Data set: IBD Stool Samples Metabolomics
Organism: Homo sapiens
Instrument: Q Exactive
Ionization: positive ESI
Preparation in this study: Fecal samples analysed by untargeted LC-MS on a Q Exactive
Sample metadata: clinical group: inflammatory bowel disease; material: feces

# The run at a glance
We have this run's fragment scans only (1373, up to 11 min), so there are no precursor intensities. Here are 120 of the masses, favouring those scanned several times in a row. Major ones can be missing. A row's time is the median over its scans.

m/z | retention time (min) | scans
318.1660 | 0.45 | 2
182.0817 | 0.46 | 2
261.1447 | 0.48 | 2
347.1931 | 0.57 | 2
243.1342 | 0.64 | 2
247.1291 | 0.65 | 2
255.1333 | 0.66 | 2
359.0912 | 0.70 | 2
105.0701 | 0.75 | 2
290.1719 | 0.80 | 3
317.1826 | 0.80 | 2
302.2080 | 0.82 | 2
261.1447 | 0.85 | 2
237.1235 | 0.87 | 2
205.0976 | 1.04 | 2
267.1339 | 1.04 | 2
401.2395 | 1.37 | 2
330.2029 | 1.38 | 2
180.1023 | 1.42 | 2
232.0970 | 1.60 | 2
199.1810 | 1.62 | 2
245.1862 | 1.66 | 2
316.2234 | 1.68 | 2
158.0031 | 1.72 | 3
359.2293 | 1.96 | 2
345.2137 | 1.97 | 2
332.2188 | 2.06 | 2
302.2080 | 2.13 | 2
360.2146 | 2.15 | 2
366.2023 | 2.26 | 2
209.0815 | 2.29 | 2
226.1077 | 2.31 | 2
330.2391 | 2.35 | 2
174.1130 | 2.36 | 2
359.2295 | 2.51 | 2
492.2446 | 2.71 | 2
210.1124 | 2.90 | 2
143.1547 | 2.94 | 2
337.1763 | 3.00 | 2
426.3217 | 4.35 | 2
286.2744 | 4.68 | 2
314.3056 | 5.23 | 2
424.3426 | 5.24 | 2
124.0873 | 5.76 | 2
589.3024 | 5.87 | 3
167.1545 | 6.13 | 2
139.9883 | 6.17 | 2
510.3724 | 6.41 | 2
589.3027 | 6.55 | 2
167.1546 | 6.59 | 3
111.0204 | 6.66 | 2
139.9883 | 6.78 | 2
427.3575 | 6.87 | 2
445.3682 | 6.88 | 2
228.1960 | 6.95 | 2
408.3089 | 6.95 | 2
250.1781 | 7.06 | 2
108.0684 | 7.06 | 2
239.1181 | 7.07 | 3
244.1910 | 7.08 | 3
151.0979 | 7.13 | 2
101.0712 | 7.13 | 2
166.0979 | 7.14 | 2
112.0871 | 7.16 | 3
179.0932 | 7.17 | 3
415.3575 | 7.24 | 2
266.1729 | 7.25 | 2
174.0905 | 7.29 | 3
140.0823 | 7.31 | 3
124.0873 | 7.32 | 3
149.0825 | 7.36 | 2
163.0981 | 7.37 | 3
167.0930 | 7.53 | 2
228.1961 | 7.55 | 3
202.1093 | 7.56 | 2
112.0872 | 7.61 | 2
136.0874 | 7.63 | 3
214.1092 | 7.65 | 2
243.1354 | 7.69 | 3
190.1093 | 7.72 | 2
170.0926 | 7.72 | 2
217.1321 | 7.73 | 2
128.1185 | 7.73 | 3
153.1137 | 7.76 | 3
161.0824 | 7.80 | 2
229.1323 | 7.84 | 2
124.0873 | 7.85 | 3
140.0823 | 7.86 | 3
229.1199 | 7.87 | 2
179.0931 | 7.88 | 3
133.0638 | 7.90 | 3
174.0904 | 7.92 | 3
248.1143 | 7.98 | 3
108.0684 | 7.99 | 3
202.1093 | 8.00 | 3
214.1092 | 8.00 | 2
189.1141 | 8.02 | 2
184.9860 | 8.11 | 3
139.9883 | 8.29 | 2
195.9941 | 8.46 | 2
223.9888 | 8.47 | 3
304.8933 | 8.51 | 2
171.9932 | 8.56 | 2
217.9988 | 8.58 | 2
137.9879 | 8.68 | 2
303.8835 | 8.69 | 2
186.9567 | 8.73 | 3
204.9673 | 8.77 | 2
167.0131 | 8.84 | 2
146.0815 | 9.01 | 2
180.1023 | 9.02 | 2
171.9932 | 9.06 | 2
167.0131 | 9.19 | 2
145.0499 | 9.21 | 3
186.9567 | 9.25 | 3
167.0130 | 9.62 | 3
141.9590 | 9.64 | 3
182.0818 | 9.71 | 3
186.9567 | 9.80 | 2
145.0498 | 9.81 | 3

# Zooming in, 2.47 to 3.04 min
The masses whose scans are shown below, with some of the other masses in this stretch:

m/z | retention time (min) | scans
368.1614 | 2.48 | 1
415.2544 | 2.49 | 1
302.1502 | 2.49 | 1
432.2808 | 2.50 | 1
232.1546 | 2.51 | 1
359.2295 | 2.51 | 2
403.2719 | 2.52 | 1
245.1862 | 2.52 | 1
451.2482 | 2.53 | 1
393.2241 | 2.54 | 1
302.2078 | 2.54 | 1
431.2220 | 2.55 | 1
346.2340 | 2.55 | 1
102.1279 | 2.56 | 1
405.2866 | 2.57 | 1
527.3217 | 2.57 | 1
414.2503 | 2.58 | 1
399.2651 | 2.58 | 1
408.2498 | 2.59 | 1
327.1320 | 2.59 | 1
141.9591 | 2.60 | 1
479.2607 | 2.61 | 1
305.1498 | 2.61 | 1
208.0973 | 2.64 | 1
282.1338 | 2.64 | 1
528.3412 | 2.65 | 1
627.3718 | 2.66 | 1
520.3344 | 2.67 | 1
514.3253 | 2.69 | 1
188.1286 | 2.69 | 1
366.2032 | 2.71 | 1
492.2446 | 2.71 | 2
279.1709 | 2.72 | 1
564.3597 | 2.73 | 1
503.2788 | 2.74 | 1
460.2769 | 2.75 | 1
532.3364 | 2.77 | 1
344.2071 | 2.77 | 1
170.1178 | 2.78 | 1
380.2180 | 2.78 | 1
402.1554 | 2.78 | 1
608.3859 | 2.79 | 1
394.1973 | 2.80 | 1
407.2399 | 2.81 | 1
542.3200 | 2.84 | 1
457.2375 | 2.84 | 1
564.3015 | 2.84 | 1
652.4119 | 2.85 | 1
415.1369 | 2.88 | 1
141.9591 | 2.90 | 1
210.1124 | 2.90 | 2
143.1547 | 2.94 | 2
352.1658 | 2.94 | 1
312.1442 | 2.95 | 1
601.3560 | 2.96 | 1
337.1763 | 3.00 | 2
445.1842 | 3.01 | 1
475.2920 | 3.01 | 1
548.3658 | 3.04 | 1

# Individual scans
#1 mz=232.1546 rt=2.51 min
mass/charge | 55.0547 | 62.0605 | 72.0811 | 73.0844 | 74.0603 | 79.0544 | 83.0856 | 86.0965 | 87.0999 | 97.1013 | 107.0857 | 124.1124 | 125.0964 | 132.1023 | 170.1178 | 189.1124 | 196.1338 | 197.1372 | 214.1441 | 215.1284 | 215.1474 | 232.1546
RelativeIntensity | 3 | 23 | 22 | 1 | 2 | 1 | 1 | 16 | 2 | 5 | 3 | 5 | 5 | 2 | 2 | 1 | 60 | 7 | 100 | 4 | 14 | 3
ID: Ion formula C11H22NO4+; adduct and structure open. (p = 0.99).
Peak assignments:
  m/z 232.1546 C11H22NO4+ precursor
  m/z 215.1284 C11H19O4+ (loss of NH3)
  m/z 214.1441 C11H20NO3+ (loss of H2O)
  m/z 196.1338 C11H18NO2+ (loss of 2 H2O)
  m/z 125.0964 C8H13O+ (loss of C3H9NO3)
  m/z 124.1124 C8H14N+ (loss of C3H8O4)
  m/z 97.1013 C7H13+ (loss of C4H9NO4)
  m/z 86.0965 C5H12N+ (loss of C6H10O4)
  m/z 72.0811 C4H10N+ (loss of C7H12O4)
  m/z 62.0605 C2H8NO+ (loss of C9H14O3)

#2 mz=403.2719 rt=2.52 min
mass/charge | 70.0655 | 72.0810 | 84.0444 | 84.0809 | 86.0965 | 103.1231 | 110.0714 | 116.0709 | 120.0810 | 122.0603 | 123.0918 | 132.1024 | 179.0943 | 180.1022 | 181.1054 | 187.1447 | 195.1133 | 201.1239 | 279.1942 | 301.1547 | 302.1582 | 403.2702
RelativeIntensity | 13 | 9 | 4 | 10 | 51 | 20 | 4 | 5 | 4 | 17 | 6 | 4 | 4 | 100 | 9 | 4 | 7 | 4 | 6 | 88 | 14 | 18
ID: By mass alone: 123.0918 C7H11N2+, 122.0603 C7H8NO+, 116.0709 C5H10NO2+, 103.1231 C5H15N2+, 86.0965 C5H12N+, 84.0809 C5H10N+, 72.0810 C4H10N+, 70.0655 C4H8N+. Possible markers: 86.0965 (leucine or isoleucine immonium). No confident formula. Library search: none.

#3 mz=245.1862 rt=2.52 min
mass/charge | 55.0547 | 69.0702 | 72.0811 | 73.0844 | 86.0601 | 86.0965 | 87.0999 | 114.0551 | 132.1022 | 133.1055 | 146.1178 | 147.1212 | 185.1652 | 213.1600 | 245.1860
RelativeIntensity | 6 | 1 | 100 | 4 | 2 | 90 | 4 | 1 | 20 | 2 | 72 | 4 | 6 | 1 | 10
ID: Ion C12H25N2O3+, likely [M+H]+ of C12H24N2O3; structure open. (p = 1.00).
Peak assignments:
  m/z 245.1860 C12H25N2O3+ precursor
  m/z 185.1652 C10H21N2O+ (loss of C2H4O2)
  m/z 146.1178 C7H16NO2+ (loss of C5H9NO)
  m/z 132.1022 C6H14NO2+ (loss of C6H11NO)
  m/z 86.0965 C5H12N+ (loss of C7H13NO3)
  m/z 72.0811 C4H10N+ (loss of C8H15NO3)
  m/z 55.0547 C4H7+ (loss of C8H18N2O3)

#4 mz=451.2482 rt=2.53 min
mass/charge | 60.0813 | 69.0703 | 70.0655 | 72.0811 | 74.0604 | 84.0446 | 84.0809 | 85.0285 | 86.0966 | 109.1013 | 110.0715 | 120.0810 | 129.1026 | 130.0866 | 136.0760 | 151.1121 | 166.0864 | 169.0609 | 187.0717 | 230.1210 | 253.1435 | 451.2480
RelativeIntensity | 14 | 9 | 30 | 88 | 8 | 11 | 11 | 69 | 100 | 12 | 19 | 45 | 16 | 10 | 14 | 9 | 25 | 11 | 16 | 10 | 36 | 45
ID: By mass alone: 169.0609 C7H9N2O3+, 151.1121 C10H15O+, 136.0760 C8H10NO+, 130.0866 C6H12NO2+, 129.1026 C6H13N2O+, 120.0810 C8H10N+, 110.0715 C5H8N3+, 109.1013 C8H13+, 86.0966 C5H12N+, 85.0285 C4H5O2+, 84.0809 C5H10N+, 84.0446 C4H6NO+, 74.0604 C3H8NO+, 72.0811 C4H10N+, 70.0655 C4H8N+, 69.0703 C5H9+, 60.0813 C3H10N+. Possible markers: 120.0810 (phenylalanine immonium), 110.0715 (histidine immonium), 86.0966 (leucine or isoleucine immonium). No confident formula. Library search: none.

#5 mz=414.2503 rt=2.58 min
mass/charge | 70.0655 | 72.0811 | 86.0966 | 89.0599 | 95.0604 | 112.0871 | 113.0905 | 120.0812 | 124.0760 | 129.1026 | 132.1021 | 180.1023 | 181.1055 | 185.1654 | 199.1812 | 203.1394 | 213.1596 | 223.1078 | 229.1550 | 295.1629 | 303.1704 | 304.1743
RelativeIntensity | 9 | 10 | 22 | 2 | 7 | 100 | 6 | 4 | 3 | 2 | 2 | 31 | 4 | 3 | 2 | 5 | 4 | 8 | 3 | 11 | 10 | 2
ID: By mass alone: 112.0871 C5H10N3+, 95.0604 C5H7N2+, 86.0966 C5H12N+, 72.0811 C4H10N+, 70.0655 C4H8N+. Possible markers: 86.0966 (leucine or isoleucine immonium). Formula candidates: C22H32N5O3+, score 0.41. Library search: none.

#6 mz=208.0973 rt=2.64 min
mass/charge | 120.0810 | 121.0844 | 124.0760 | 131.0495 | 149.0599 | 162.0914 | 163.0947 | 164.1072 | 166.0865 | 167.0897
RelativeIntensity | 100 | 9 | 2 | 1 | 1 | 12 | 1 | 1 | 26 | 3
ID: N-acetylphenylalanine, C11H13NO3, [M+H]+, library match (level 2). SMILES CC(=O)NC(Cc1ccccc1)C(=O)O.
Peak assignments:
  m/z 166.0865 C9H12NO2+ (loss of C2H2O)
  m/z 162.0914 C10H12NO+ (loss of CH2O2)
  m/z 149.0599 C9H9O2+ from *C(Cc1ccccc1)C(=O)O
  m/z 131.0495 C9H7O+ (loss of C2H7NO2)
  m/z 120.0810 C8H10N+ phenylalanine immonium

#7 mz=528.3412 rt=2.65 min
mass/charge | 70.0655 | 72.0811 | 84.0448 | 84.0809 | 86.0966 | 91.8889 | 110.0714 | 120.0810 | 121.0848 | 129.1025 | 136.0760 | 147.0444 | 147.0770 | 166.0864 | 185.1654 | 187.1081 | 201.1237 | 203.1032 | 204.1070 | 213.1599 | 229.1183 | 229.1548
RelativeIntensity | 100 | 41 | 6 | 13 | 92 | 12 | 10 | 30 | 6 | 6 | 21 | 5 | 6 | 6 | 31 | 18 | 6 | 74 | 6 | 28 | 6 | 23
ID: Tentative composition C25H46N5O7+. (p = 0.77).
Peak assignments:
  m/z 229.1548 C11H21N2O3+
  m/z 229.1183 C10H17N2O4+
  m/z 213.1599 C11H21N2O2+
  m/z 203.1032 C8H15N2O4+
  m/z 201.1237 C9H17N2O3+
  m/z 187.1081 C8H15N2O3+
  m/z 185.1654 C10H21N2O+
  m/z 166.0864 C9H12NO2+
  m/z 147.0770 C5H11N2O3+
  m/z 147.0444 C9H7O2+
  m/z 136.0760 C8H10NO+
  m/z 129.1025 C6H13N2O+
  m/z 120.0810 C8H10N+
  m/z 110.0714 C5H8N3+
  m/z 86.0966 C5H12N+
  m/z 84.0809 C5H10N+
  m/z 84.0448 C4H6NO+
  m/z 72.0811 C4H10N+
  m/z 70.0655 C4H8N+
Possible structures for C25H45N5O7 [M+H]+ (probability):
  CC(C)CC(NC(=O)C(N)C(C)C)C(=O)NC(CC(C)C)C(=O)N1CCCC1C(=O)NC(CO)C(=O)O, p=0.11
  something else, p=0.89

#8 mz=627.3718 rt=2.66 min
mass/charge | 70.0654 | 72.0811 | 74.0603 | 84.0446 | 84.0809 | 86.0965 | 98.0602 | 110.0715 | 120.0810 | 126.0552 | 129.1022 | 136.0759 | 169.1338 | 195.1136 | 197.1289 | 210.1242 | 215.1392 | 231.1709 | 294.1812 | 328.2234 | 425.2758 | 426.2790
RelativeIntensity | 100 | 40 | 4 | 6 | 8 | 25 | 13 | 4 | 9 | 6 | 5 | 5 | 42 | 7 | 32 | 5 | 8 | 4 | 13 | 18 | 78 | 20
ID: Ion C29H51N6O9+, likely [M+H]+ of C29H50N6O9; structure open. (p = 0.70).
Peak assignments:
  m/z 328.2234 C16H30N3O4+
  m/z 294.1812 C15H24N3O3+
  m/z 231.1709 C11H23N2O3+
  m/z 215.1392 C10H19N2O3+
  m/z 210.1242 C10H16N3O2+
  m/z 197.1289 C10H17N2O2+
  m/z 195.1136 C10H15N2O2+
  m/z 169.1338 C9H17N2O+
  m/z 136.0759 C8H10NO+
  m/z 129.1022 C6H13N2O+
  m/z 126.0552 C6H8NO2+
  m/z 120.0810 C8H10N+
  m/z 110.0715 C5H8N3+
  m/z 98.0602 C5H8NO+
  m/z 86.0965 C5H12N+
  m/z 84.0809 C5H10N+
  m/z 84.0446 C4H6NO+
  m/z 72.0811 C4H10N+
  m/z 70.0654 C4H8N+

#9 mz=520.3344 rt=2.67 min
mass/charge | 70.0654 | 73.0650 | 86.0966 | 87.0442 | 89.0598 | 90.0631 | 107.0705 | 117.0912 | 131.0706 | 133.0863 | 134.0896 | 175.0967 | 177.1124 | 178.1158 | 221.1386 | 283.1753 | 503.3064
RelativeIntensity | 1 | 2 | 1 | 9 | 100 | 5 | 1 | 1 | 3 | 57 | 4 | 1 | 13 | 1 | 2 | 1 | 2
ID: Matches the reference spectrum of undecaethylene glycol. Formula C22H46O12, ion [M+NH4]+, structure C(COCCO)OCCOCCOCCOCCOCCOCCOCCOCCOCCO.
Peak assignments:
  m/z 503.3064 C22H47O12+ (loss of NH3)
  m/z 221.1386 C10H21O5+ from *CCOCCOCCOCCOCCO
  m/z 177.1124 C8H17O4+ from *CCOCCOCCOCCO
  m/z 175.0967 C8H15O4+
  m/z 133.0863 C6H13O3+ from *CCOCCOCCO
  m/z 131.0706 C6H11O3+
  m/z 89.0598 C4H9O2+ from *CCOCCO
  m/z 87.0442 C4H7O2+
  m/z 73.0650 C4H9O+

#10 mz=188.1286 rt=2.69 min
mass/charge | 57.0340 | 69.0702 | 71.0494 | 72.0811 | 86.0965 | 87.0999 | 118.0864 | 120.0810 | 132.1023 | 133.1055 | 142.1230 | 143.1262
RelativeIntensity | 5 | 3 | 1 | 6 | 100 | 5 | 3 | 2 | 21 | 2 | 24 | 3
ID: Ion C9H18NO3+, likely [M+H]+ of C9H17NO3; structure open. (p = 0.98). Class: Carboxylic acids and derivatives.
Peak assignments:
  m/z 142.1230 C8H16NO+ (loss of CH2O2)
  m/z 132.1023 C6H14NO2+ (loss of C3H4O)
  m/z 86.0965 C5H12N+ (loss of C4H6O3)
  m/z 72.0811 C4H10N+ (loss of C5H8O3)
  m/z 57.0340 C3H5O+ (loss of C6H13NO2)
Possible structures for C9H17NO3 [M+H]+ (probability):
  4-methyl-2-(propanoylamino)pentanoic acid, CCC(=O)NC(CC(C)C)C(=O)O, p=0.21
  something else, p=0.79

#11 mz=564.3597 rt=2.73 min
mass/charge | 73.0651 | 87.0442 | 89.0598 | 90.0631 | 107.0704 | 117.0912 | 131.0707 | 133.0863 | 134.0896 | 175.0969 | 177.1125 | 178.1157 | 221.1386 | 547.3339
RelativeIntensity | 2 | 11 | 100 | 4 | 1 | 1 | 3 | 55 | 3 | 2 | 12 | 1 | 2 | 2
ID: Neutral formula C24H50O13 ([M+NH4]+); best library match dodecaethylene glycol, SMILES OCCOCCOCCOCCOCCOCCOCCOCCOCCOCCOCCOCCO. A positional isomer or stereoisomer could give the same spectrum.
Peak assignments:
  m/z 547.3339 C24H51O13+ (loss of NH3)
  m/z 221.1386 C10H21O5+ from *CCOCCOCCOCCOCCO
  m/z 177.1125 C8H17O4+ from *CCOCCOCCOCCO
  m/z 175.0969 C8H15O4+
  m/z 133.0863 C6H13O3+ from *CCOCCOCCO
  m/z 131.0707 C6H11O3+
  m/z 117.0912 C6H13O2+
  m/z 89.0598 C4H9O2+ from *CCOCCO
  m/z 87.0442 C4H7O2+
  m/z 73.0651 C4H9O+

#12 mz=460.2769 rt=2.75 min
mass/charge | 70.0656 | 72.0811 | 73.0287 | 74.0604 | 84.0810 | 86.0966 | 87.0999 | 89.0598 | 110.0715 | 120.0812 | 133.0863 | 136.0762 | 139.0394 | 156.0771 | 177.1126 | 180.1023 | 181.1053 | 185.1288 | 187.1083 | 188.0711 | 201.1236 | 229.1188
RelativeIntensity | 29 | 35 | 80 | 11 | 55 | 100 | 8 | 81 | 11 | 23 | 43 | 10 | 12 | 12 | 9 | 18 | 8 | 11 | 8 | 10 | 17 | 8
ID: Ion formula C19H42NO11+; adduct and structure open. (p = 0.93). Class: Carboxylic acids and derivatives. A better scan would help confirm this.
Peak assignments:
  m/z 188.0711 C11H10NO2+
  m/z 180.1023 C10H14NO2+
  m/z 177.1126 C8H17O4+
  m/z 139.0394 C7H7O3+
  m/z 133.0863 C6H13O3+
  m/z 89.0598 C4H9O2+
  m/z 73.0287 C3H5O2+

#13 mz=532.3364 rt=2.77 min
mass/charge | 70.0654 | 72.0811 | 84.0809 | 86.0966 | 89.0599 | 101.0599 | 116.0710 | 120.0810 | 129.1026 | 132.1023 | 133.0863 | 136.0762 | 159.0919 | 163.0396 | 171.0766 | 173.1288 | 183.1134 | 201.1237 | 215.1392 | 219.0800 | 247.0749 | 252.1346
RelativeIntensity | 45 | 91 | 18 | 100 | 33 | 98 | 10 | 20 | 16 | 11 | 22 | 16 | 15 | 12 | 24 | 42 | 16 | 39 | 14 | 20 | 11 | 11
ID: By mass alone: 173.1288 C8H17N2O2+, 171.0766 C7H11N2O3+, 159.0919 C10H11N2+, 136.0762 C8H10NO+, 133.0863 C6H13O3+, 132.1023 C6H14NO2+, 129.1026 C6H13N2O+, 120.0810 C8H10N+, 116.0710 C5H10NO2+, 101.0599 C5H9O2+, 89.0599 C4H9O2+, 86.0966 C5H12N+, 84.0809 C5H10N+, 72.0811 C4H10N+, 70.0654 C4H8N+. Possible markers: 159.0919 (tryptophan immonium), 136.0762 (tyrosine immonium), 133.0863 (polyethylene glycol unit). No confident formula. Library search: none.

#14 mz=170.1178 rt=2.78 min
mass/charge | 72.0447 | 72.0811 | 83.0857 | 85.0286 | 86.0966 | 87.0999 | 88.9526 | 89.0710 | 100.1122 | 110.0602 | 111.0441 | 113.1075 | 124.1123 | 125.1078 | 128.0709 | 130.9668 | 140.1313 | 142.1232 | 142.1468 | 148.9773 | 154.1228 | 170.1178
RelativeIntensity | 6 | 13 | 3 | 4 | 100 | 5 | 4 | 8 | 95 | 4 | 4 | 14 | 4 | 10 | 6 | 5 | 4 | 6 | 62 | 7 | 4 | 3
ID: Ion C9H16NO2+, likely [M+H]+ of C9H15NO2; structure open. (p = 0.78).
Peak assignments:
  m/z 170.1178 C9H16NO2+ precursor
  m/z 142.1232 C8H16NO+ (loss of CO)
  m/z 128.0709 C6H10NO2+ (loss of C3H6)
  m/z 111.0441 C6H7O2+ (loss of C3H9N)
  m/z 100.1122 C6H14N+ (loss of C3H2O2)
  m/z 86.0966 C5H12N+ (loss of C4H4O2)
  m/z 72.0811 C4H10N+ (loss of C5H6O2)
  m/z 72.0447 C3H6NO+ (loss of C6H10O)

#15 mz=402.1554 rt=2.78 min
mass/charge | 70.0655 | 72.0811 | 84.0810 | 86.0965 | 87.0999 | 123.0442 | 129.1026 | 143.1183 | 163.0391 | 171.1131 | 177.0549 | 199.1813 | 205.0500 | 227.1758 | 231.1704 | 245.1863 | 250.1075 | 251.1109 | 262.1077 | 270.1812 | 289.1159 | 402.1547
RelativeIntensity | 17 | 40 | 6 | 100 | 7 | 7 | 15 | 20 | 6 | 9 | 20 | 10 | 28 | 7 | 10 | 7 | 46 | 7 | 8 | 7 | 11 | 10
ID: Tentative composition C21H24NO7+. Another ion of the same compound would help confirm this. (p = 0.76).
Peak assignments:
  m/z 402.1547 C21H24NO7+ precursor
  m/z 289.1159 C12H19NO7+•
  m/z 262.1077 C14H16NO4+ (loss of C7H8O3)
  m/z 250.1075 C13H16NO4+ (loss of C8H8O3)
  m/z 205.0500 C11H9O4+ (loss of C10H15NO3)
  m/z 177.0549 C10H9O3+
  m/z 163.0391 C9H7O3+
  m/z 123.0442 C7H7O2+
  m/z 86.0965 C5H12N+
  m/z 84.0810 C5H10N+
  m/z 72.0811 C4H10N+
  m/z 70.0655 C4H8N+

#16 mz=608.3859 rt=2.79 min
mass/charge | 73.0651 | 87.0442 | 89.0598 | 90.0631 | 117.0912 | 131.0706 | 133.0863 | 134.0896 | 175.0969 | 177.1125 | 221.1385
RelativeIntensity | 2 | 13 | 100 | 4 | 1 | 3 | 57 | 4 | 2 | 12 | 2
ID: C26H54O14, [M+NH4]+: HO-PEG13-OH or an isomer (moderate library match). C(COCCOCCOCCOCCOCCOCCOCCOCCOCCOCCOCCO)OCCO.
Peak assignments:
  m/z 221.1385 C10H21O5+
  m/z 177.1125 C8H17O4+
  m/z 133.0863 C6H13O3+
  m/z 117.0912 C6H13O2+
  m/z 89.0598 C4H9O2+
  m/z 87.0442 C4H7O2+
  m/z 73.0651 C4H9O+

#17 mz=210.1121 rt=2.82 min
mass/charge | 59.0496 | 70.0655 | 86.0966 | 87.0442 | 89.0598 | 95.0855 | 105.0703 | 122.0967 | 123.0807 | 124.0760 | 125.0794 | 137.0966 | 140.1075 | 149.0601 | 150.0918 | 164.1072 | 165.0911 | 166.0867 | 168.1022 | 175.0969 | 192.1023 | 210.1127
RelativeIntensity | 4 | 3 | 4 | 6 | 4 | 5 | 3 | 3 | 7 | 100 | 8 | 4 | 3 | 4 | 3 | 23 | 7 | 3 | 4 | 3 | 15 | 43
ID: Ion C11H16NO3+, likely [M+H]+ of C11H15NO3; structure open. (p = 0.76).
Peak assignments:
  m/z 210.1127 C11H16NO3+ precursor
  m/z 192.1023 C11H14NO2+ (loss of H2O)
  m/z 168.1022 C9H14NO2+ (loss of C2H2O)
  m/z 165.0911 C10H13O2+ (loss of CH3NO)
  m/z 164.1072 C10H14NO+ (loss of CH2O2)
  m/z 124.0760 C7H10NO+ (loss of C4H6O2)
  m/z 123.0807 C8H11O+ (loss of C3H5NO2)
  m/z 95.0855 C7H11+ (loss of C4H5NO3)
  m/z 87.0442 C4H7O2+ (loss of C7H9NO)
  m/z 86.0966 C5H12N+ (loss of C6H4O3)

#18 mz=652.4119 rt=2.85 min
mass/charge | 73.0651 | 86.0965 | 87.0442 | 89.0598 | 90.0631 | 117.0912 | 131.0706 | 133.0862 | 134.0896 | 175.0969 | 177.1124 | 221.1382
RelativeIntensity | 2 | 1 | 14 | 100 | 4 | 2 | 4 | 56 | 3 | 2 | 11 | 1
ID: [M+NH4]+ of C28H58O15. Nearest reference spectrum HO-PEG14-OH, OCCOCCOCCOCCOCCOCCOCCOCCOCCOCCOCCOCCOCCOCCO; the fit is partial, so an isomer is as likely.
Peak assignments:
  m/z 221.1382 C10H21O5+
  m/z 177.1124 C8H17O4+
  m/z 175.0969 C8H15O4+
  m/z 133.0862 C6H13O3+
  m/z 131.0706 C6H11O3+
  m/z 117.0912 C6H13O2+
  m/z 89.0598 C4H9O2+
  m/z 87.0442 C4H7O2+
  m/z 73.0651 C4H9O+

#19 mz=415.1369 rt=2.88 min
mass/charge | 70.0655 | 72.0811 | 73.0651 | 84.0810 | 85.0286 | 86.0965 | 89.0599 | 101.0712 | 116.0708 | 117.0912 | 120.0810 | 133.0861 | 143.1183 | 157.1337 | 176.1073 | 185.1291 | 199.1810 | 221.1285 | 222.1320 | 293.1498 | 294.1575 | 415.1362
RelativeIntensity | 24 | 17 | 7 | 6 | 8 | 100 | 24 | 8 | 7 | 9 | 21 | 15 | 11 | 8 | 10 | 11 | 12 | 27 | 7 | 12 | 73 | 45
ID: By mass alone: 157.1337 C8H17N2O+, 143.1183 C7H15N2O+, 133.0861 C6H13O3+, 120.0810 C8H10N+, 117.0912 C6H13O2+, 116.0708 C5H10NO2+, 101.0712 C4H9N2O+, 89.0599 C4H9O2+, 86.0965 C5H12N+, 85.0286 C4H5O2+, 84.0810 C5H10N+, 73.0651 C4H9O+, 72.0811 C4H10N+, 70.0655 C4H8N+. Possible markers: 133.0861 (polyethylene glycol unit), 120.0810 (phenylalanine immonium), 89.0599 (polyethylene glycol unit). No confident formula. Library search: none.

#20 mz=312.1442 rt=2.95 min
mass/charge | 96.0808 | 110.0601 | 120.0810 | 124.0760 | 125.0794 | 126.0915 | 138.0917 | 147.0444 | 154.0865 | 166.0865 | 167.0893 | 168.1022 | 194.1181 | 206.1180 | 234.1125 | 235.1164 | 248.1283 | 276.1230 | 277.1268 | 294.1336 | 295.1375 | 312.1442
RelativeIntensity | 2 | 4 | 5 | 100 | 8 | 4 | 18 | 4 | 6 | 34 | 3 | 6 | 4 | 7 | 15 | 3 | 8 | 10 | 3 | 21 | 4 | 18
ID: Ion formula C15H22NO6+; adduct and structure open. (p = 0.99).
Peak assignments:
  m/z 312.1442 C15H22NO6+ precursor
  m/z 294.1336 C15H20NO5+ (loss of H2O)
  m/z 276.1230 C15H18NO4+ (loss of 2 H2O)
  m/z 248.1283 C14H18NO3+ (loss of CH2O2 + H2O)
  m/z 234.1125 C13H16NO3+ (loss of C2H6O3)
  m/z 206.1180 C12H16NO2+ (loss of C3H6O4)
  m/z 194.1181 C11H16NO2+ (loss of C4H6O4)
  m/z 168.1022 C9H14NO2+ (loss of C6H8O4)
  m/z 166.0865 C9H12NO2+ (loss of C6H10O4)
  m/z 154.0865 C8H12NO2+ (loss of C7H10O4)
  m/z 147.0444 C9H7O2+ (loss of C6H15NO4)
  m/z 138.0917 C8H12NO+ (loss of C7H10O5)
  m/z 124.0760 C7H10NO+ (loss of C8H12O5)
  m/z 120.0810 C8H10N+ (loss of C7H12O6)

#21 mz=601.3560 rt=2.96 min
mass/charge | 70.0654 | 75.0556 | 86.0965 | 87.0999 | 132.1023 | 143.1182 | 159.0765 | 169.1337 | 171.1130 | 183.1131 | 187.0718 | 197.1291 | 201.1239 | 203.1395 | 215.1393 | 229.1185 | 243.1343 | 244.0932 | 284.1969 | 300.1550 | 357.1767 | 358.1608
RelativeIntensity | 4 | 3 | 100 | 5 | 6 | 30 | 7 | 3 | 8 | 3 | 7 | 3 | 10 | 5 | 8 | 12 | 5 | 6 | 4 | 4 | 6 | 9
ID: Ion C27H49N6O9+, likely [M+H]+ of C27H48N6O9; structure open. (p = 0.77).
Peak assignments:
  m/z 358.1608 C15H24N3O7+
  m/z 357.1767 C15H25N4O6+
  m/z 244.0932 C9H14N3O5+
  m/z 243.1343 C11H19N2O4+
  m/z 229.1185 C10H17N2O4+
  m/z 215.1393 C10H19N2O3+
  m/z 203.1395 C9H19N2O3+
  m/z 201.1239 C9H17N2O3+
  m/z 187.0718 C7H11N2O4+
  m/z 171.1130 C8H15N2O2+
  m/z 159.0765 C6H11N2O3+
  m/z 143.1182 C7H15N2O+
  m/z 132.1023 C6H14NO2+
  m/z 86.0965 C5H12N+

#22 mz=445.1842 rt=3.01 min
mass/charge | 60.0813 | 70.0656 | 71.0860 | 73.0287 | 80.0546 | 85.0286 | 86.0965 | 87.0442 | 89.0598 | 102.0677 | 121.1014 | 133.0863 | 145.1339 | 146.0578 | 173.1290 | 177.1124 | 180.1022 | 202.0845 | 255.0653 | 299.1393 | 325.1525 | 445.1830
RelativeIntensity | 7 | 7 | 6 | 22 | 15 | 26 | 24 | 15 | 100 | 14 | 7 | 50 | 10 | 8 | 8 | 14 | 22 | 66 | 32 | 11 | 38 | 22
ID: By mass alone: 173.1290 C8H17N2O2+, 145.1339 C7H17N2O+, 133.0863 C6H13O3+, 121.1014 C9H13+, 89.0598 C4H9O2+, 87.0442 C4H7O2+, 86.0965 C5H12N+, 85.0286 C4H5O2+, 73.0287 C3H5O2+, 71.0860 C5H11+, 70.0656 C4H8N+, 60.0813 C3H10N+. Possible markers: 133.0863 (polyethylene glycol unit), 89.0598 (polyethylene glycol unit), 86.0965 (leucine or isoleucine immonium). No confident formula. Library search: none.

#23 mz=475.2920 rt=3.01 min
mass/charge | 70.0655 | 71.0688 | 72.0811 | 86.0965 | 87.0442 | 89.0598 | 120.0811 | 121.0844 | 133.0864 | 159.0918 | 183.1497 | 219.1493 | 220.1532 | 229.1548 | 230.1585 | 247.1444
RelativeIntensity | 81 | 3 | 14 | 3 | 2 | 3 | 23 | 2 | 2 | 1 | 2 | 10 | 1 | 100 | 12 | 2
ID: Ion formula C25H39N4O5+; adduct and structure open. (p = 1.00).
Peak assignments:
  m/z 229.1548 C11H21N2O3+
  m/z 219.1493 C13H19N2O+
  m/z 120.0811 C8H10N+
  m/z 72.0811 C4H10N+
  m/z 70.0655 C4H8N+

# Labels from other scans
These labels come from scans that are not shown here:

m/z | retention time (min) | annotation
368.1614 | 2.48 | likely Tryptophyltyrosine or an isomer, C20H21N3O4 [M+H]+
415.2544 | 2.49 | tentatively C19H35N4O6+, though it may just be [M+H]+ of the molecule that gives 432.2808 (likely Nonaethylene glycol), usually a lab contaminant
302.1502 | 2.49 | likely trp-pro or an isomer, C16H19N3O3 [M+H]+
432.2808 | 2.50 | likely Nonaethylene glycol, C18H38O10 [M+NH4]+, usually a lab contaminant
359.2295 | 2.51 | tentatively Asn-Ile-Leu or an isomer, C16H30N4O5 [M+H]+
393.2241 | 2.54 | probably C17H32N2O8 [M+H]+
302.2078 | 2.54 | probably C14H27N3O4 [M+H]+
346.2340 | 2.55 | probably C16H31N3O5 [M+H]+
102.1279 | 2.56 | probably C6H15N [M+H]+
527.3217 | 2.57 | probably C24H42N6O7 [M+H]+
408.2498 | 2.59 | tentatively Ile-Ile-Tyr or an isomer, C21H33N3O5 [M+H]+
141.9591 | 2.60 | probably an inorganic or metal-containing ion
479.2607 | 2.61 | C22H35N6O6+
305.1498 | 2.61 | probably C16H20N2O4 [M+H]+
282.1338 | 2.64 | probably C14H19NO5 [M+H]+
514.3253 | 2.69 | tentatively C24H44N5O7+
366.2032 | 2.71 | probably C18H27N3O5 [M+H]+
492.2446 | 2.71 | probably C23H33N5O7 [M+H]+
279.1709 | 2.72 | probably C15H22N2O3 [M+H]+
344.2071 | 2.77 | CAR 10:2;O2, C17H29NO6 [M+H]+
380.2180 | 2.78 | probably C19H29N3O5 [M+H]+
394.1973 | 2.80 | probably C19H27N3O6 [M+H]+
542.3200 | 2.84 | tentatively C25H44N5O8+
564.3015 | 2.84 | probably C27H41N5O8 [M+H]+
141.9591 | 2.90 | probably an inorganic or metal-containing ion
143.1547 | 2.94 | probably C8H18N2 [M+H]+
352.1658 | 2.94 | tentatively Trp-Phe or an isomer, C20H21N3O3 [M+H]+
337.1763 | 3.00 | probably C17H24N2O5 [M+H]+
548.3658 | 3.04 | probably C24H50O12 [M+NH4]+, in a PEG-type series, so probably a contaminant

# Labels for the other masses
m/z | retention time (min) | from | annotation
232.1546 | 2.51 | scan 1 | C11H22NO4+
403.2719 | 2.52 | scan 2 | no label
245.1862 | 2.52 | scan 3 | probably C12H24N2O3 [M+H]+
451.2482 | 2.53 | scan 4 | no label
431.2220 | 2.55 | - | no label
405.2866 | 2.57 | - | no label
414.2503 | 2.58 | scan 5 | no label
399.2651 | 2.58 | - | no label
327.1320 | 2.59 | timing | probably [M+Na]+ of the molecule that gives 305.1498 (C16H20N2O4)
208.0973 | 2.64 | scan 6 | putatively N-acetylphenylalanine, C11H13NO3 [M+H]+
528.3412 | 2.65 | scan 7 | tentatively C25H46N5O7+
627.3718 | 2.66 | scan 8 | probably C29H50N6O9 [M+H]+
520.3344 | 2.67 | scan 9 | putatively undecaethylene glycol, C22H46O12 [M+NH4]+, usually a lab contaminant
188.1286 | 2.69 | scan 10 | probably C9H17NO3 [M+H]+
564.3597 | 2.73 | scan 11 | putatively dodecaethylene glycol, C24H50O13 [M+NH4]+, usually a lab contaminant
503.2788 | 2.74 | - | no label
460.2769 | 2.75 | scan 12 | probably C19H42NO11+
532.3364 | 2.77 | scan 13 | no label
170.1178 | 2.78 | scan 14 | probably C9H15NO2 [M+H]+
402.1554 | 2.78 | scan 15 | tentatively C21H24NO7+
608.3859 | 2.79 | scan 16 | tentatively HO-PEG13-OH or an isomer, C26H54O14 [M+NH4]+, usually a lab contaminant
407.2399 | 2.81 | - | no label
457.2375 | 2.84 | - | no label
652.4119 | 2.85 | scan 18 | tentatively HO-PEG14-OH or an isomer, C28H58O15 [M+NH4]+, usually a lab contaminant
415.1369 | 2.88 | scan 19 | no label
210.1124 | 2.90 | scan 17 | probably C11H15NO3 [M+H]+
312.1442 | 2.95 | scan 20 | C15H22NO6+
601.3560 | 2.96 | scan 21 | probably C27H48N6O9 [M+H]+
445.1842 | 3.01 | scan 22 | no label
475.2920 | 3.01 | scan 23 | C25H39N4O5+

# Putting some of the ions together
- At 2.61 min, 2 masses probably come from one molecule, C16H20N2O4: 305.1498 [M+H]+ and 327.1320 [M+Na]+.